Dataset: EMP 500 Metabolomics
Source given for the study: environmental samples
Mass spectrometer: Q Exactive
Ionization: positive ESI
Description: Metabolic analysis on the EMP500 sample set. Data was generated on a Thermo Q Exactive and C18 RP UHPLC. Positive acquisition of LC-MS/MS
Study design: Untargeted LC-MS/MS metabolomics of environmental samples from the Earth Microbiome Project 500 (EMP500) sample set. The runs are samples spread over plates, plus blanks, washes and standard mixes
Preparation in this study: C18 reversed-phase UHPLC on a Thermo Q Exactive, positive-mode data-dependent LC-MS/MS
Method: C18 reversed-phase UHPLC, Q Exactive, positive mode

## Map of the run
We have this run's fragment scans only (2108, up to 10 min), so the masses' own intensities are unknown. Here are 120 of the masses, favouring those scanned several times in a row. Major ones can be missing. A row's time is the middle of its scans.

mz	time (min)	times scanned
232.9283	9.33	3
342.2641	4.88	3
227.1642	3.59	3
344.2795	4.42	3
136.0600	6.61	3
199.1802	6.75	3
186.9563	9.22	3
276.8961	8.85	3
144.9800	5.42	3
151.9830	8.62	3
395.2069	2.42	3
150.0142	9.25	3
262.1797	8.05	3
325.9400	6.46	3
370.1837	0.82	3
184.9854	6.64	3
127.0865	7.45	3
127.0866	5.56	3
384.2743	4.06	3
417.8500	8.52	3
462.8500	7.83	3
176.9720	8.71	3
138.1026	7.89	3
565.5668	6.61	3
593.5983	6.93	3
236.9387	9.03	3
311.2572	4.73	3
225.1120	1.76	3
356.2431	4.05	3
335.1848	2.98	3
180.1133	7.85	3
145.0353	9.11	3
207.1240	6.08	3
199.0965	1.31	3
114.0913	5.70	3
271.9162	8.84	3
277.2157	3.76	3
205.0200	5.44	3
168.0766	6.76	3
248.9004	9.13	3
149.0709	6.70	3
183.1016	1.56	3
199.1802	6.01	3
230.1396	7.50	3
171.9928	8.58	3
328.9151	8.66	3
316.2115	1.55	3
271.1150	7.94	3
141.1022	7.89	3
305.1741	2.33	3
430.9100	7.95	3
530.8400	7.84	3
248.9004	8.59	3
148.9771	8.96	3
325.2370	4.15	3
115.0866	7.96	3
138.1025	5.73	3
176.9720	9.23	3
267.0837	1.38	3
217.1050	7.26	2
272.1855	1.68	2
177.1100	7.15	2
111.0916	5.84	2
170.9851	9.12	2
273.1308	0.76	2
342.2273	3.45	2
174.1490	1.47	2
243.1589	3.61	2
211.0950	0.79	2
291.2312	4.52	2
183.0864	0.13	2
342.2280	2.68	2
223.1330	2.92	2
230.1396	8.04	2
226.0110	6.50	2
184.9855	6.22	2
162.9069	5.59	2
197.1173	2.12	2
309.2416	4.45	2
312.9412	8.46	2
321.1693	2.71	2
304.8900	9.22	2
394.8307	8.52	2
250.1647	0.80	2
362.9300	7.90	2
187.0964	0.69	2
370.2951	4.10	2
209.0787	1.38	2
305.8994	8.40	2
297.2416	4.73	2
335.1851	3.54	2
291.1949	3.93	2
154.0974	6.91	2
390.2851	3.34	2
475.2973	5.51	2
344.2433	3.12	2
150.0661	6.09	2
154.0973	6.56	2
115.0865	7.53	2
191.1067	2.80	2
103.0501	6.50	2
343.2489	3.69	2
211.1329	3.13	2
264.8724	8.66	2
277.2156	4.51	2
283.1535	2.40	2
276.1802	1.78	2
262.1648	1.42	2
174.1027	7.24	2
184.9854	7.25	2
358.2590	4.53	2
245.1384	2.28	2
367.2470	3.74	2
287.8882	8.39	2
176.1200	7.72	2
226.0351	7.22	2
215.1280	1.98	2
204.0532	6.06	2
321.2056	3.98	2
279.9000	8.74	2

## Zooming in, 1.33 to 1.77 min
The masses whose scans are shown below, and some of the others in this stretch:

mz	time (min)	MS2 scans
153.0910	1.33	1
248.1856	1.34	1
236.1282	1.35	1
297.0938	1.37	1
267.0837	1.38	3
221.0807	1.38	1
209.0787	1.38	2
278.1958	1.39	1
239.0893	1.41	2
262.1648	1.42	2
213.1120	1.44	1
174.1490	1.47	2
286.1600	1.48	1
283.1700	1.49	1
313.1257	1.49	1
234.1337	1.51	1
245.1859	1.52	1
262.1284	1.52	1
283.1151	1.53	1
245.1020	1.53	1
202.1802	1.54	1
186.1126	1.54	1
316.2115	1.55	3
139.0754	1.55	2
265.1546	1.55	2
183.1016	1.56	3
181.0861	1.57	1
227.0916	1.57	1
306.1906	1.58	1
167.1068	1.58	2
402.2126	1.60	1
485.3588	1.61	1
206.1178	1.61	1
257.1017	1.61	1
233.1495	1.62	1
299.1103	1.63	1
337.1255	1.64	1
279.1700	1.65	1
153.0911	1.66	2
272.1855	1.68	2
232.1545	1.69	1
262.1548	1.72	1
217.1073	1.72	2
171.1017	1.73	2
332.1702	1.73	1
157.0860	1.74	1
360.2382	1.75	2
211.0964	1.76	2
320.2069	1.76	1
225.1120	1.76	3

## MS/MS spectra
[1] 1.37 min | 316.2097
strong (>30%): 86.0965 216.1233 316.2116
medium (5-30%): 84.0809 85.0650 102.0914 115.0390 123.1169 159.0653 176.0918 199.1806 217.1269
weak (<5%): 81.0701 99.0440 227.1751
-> Tentatively COC(=O)CCC(=O)OCCN1C(C)(C)CC(O)CC1(C)C (C16H29NO5, [M+H]+).
Chance of each structure for C16H29NO5 [M+H]+:
0.63 COC(=O)CCC(=O)OCCN1C(C)(C)CC(O)CC1(C)C
0.06 C=C(CC(=O)OC)OOCCN1C(C)(C)CC(O)CC1(C)C
0.03 COC(=O)CCC(=O)OCCN1C(C)(C)CCC(O)C1(C)C
0.28 something else

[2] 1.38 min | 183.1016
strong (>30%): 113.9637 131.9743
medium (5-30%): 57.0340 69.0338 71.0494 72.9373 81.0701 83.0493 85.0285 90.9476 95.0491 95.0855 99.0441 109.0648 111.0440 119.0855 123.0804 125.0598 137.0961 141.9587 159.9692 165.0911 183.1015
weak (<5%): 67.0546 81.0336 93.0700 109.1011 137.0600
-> Losses from the precursor: H2O to 165.0911, CH2O2 to 137.0961, C2H4O2 to 123.0804. Best ion formula, uncertain: C10H15O3+. Much of the strong signal is not assigned to this ion.

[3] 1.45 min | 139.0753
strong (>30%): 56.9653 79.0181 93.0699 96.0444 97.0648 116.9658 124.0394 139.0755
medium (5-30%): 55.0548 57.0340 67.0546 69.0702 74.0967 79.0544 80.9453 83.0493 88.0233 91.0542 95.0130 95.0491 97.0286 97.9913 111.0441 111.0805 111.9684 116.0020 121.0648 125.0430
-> Losses from the precursor: CO to 111.0805, C2H2O to 97.0648, CH2O2 to 93.0699, C2H4O2 to 79.0544. Ion formula C8H11O2+; adduct and structure open. Much of the strong signal is not assigned to this ion.

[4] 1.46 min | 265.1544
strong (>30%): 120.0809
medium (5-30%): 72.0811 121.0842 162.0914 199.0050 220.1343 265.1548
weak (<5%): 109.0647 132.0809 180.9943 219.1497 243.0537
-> [M+H]+ of C14H20N2O3; probably Phenylalanylvaline, CC(C)C(NC(=O)C(N)Cc1ccccc1)C(=O)O or a near isomer. Class: Carboxylic acids and derivatives.

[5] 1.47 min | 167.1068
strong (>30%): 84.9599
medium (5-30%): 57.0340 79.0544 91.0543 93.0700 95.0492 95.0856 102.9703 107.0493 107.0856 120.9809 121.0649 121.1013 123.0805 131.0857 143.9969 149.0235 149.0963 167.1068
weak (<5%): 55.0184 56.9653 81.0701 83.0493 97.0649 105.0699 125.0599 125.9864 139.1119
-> Losses from the precursor: H2O to 149.0963, 2 H2O to 131.0857, CH2O2 to 121.1013, C2H4O2 to 107.0856. Ion formula C10H15O2+; adduct and structure open. Much of the strong signal is not assigned to this ion.

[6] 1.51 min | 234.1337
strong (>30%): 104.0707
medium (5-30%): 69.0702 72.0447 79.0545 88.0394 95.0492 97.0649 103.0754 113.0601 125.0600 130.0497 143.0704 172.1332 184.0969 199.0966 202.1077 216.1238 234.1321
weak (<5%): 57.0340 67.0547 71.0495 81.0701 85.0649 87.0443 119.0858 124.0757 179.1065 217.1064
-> Losses from the precursor: H2O to 216.1238, CH4O to 202.1077, H2O + NH3 to 199.0966, C3H9NO2 to 143.0704. Tentatively Methyl pantothenate, COC(=O)CCNC(=O)C(O)C(C)(C)CO (C10H19NO5, [M+H]+). Class: Carboxylic acids and derivatives.
Chance of each structure for C10H19NO5 [M+H]+:
0.59 Methyl pantothenate, COC(=O)CCNC(=O)C(O)C(C)(C)CO
0.41 something else

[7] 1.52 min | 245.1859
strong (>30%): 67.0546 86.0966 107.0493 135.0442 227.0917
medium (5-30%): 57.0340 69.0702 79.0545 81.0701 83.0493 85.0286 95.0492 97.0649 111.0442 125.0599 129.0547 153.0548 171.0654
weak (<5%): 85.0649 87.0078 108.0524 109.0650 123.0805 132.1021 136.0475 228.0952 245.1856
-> C12H25N2O3+; most likely C12H24N2O3 as [M+H]+. No structure assigned. Class: Carboxylic acids and derivatives. This scan alone may not settle the call.
Chance of each structure for C12H24N2O3 [M+H]+:
0.16 Leucylleucine, CC(C)CC(N)C(=O)NC(CC(C)C)C(=O)O
0.05 H-Leu-Ile-OH, CCC(C)C(NC(=O)C(N)CC(C)C)C(=O)O
0.79 something else

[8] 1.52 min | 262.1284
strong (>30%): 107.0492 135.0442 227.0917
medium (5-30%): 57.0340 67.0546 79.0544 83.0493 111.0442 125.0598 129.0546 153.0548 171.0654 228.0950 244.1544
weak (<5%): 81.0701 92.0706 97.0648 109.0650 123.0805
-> Losses from the precursor: H2O + NH3 to 227.0917, C3H9NO2 to 171.0654. Best ion formula, uncertain: C11H20NO6+. Another ion of the same compound would help confirm this.

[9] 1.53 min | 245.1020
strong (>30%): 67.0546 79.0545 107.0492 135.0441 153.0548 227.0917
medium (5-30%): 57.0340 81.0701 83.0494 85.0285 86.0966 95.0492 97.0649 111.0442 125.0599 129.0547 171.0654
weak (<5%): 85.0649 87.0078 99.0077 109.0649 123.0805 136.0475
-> Level 4: C11H16O6 | [M+H]+.

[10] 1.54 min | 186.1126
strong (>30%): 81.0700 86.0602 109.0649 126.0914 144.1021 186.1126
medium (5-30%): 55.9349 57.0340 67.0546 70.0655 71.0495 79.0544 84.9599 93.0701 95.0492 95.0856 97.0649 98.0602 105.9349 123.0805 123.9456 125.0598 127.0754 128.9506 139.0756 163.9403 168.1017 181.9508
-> Ion formula C9H16NO3+; adduct and structure open.

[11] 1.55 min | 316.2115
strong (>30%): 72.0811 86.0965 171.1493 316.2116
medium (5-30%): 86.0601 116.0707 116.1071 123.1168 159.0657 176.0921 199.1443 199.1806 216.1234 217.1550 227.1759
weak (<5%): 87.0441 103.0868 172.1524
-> Best ion formula, uncertain: C16H30NO5+. The call may need more than this one scan.

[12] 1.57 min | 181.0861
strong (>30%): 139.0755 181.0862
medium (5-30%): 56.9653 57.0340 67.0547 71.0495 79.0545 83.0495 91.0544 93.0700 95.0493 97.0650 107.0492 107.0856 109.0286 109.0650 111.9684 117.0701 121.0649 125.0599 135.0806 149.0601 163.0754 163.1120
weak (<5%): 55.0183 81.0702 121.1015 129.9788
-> Ion formula C10H13O3+; adduct and structure open.

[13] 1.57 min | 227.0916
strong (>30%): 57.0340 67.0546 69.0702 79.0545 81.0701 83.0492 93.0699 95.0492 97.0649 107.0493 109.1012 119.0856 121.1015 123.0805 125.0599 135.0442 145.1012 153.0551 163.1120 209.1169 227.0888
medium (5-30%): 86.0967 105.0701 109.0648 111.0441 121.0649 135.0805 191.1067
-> Appears at about the same time as scan 9, and the two masses fit one molecule, C11H16O6, as [M+H]+ there and [M+H-H2O]+ here. The ion is then C11H15O5+.

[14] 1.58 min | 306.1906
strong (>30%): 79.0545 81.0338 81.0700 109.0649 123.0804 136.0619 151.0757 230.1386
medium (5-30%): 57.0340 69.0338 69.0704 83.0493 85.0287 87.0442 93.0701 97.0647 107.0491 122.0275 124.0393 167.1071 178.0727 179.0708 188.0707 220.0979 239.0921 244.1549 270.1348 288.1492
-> Best ion formula, uncertain: C14H28NO6+. This scan alone may not settle the call.
Chance of each structure for C14H27NO6 [M+H]+:
0.17 amiprilose, CN(C)CCCOC1C(C(O)CO)OC2OC(C)(C)OC21
0.83 something else

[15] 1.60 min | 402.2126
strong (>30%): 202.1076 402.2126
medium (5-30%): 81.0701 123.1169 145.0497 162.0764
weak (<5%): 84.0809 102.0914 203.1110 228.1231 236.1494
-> C19H32NO8+; most likely C19H31NO8 as [M+H]+. No structure assigned. Class: Carboxylic acids and derivatives.
Chance of each structure for C19H31NO8 [M+H]+:
0.22 CC1(C)CC(OC(=O)CCC(=O)O)CC(C)(C)N1CCOC(=O)CCC(=O)O (in silico)
0.78 something else

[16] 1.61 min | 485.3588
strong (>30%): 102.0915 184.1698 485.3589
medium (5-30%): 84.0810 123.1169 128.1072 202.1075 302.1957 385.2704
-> C26H49N2O6+; most likely C26H48N2O6 as [M+H]+. No structure assigned. Class: Piperidines.
Chance of each structure for C26H48N2O6 [M+H]+:
0.49 CC1(C)CC(OC(=O)CCC(=O)OC2CC(C)(C)N(CCO)C(C)(C)C2)CC(C)(C)N1CCO
0.05 CCON1C(C)(C)CC(OC(=O)CCC(=O)OC2CC(C)(C)N(OCC)C(C)(C)C2)CC1(C)C
0.46 something else

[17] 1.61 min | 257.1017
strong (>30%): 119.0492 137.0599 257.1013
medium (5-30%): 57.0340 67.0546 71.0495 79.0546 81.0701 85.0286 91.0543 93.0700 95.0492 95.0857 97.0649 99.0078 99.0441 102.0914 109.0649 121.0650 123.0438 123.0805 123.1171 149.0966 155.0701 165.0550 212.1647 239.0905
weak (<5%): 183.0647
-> C12H17O6+; most likely C12H16O6 as [M+H]+. No structure assigned.
Chance of each structure for C12H16O6 [M+H]+:
0.16 bis(oxiran-2-ylmethyl) hex-3-enedioate, O=C(CC=CCC(=O)OCC1CO1)OCC1CO1
0.07 Threo-Telfairic acid, CCC(=CC=CC(C(=O)O)C(C)C(=O)O)C(=O)O
0.06 CC(O)C1OC(=O)C2C3CC(=O)OC(C)C3OC12
0.71 something else

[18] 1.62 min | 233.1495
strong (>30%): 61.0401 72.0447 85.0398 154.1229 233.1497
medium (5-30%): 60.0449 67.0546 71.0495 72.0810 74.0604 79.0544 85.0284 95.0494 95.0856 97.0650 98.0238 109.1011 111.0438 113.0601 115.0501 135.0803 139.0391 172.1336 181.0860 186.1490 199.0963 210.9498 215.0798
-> Ion formula C10H21N2O4+; adduct and structure open.

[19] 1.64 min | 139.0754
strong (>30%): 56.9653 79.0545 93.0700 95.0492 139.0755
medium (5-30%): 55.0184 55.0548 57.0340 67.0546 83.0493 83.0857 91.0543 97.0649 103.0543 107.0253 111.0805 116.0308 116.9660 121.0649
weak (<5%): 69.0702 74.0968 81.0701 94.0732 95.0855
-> Ion formula C8H11O2+; adduct and structure open.

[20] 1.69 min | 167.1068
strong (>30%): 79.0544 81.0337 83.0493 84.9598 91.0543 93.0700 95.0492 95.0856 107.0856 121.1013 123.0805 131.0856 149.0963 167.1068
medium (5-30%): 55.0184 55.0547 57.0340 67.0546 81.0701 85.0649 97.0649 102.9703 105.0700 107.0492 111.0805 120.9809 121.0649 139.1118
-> Ion formula C10H15O2+; adduct and structure open.

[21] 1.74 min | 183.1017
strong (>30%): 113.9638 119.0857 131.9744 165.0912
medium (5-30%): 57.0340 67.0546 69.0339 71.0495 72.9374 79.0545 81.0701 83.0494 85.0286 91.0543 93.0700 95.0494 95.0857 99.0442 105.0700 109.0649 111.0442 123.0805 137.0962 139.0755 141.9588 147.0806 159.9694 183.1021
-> Losses from the precursor: H2O to 165.0912, 2 H2O to 147.0806, CH2O2 to 137.0962, CH2O2 + H2O to 119.0857. C10H15O3+; most likely C10H14O3 as [M+H]+. No structure assigned.

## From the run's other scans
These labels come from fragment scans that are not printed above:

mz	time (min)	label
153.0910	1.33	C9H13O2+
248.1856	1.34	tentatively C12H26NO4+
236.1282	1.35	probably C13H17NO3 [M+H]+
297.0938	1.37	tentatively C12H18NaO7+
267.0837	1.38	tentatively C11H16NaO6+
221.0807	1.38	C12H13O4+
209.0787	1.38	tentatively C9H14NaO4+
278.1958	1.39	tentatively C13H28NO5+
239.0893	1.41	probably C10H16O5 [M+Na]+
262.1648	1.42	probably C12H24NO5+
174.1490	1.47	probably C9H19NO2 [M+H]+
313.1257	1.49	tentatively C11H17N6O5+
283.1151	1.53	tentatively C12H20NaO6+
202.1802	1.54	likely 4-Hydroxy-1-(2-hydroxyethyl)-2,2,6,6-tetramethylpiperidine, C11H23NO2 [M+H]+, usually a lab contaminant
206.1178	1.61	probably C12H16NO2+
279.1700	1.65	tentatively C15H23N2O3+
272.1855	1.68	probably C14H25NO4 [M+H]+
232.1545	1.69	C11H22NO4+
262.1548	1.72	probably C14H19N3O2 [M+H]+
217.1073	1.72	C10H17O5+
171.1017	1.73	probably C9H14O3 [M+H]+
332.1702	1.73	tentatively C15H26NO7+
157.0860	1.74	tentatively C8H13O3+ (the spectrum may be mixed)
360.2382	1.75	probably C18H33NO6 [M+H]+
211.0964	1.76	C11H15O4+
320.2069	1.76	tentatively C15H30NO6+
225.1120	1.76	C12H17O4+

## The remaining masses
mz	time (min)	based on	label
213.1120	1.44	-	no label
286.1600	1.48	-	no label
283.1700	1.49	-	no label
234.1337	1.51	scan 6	tentatively Methyl pantothenate, C10H19NO5 [M+H]+
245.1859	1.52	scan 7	probably C12H24N2O3 [M+H]+
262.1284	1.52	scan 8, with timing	probably [M+NH4]+ of the molecule that gives 245.1020 (C11H16O6)
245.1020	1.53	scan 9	probably C11H16O6 [M+H]+
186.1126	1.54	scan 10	C9H16NO3+
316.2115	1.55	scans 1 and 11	tentatively COC(=O)CCC(=O)OCCN1C(C)(C)CC(O)CC1(C)C, C16H29NO5 [M+H]+, usually a lab contaminant
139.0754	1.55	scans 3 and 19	probably C8H11O2+ (the spectrum may be mixed)
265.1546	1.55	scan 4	likely Phenylalanylvaline or an isomer, C14H20N2O3 [M+H]+
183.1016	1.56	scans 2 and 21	probably C10H14O3 [M+H]+
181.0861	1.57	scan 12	C10H13O3+
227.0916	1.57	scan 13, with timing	probably [M+H-H2O]+ of the molecule that gives 245.1020 (C11H16O6)
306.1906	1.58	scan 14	tentatively C14H28NO6+
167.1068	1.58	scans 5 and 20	probably C10H15O2+ (the spectrum may be mixed)
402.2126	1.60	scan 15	probably C19H31NO8 [M+H]+
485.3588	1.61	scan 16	probably C26H48N2O6 [M+H]+
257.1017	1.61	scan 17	probably C12H16O6 [M+H]+
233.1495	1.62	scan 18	C10H21N2O4+
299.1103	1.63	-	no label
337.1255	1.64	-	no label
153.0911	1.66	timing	probably [M+H-H2O]+ of the molecule that gives 171.1017 (C9H14O3)

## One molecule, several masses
- At 1.53 min, 3 masses probably come from one molecule, C11H16O6: 245.1020 [M+H]+, 262.1284 [M+NH4]+ and 227.0916 [M+H-H2O]+.
- At 1.73 min, 2 masses probably come from one molecule, C9H14O3: 171.1017 [M+H]+ and 153.0911 [M+H-H2O]+.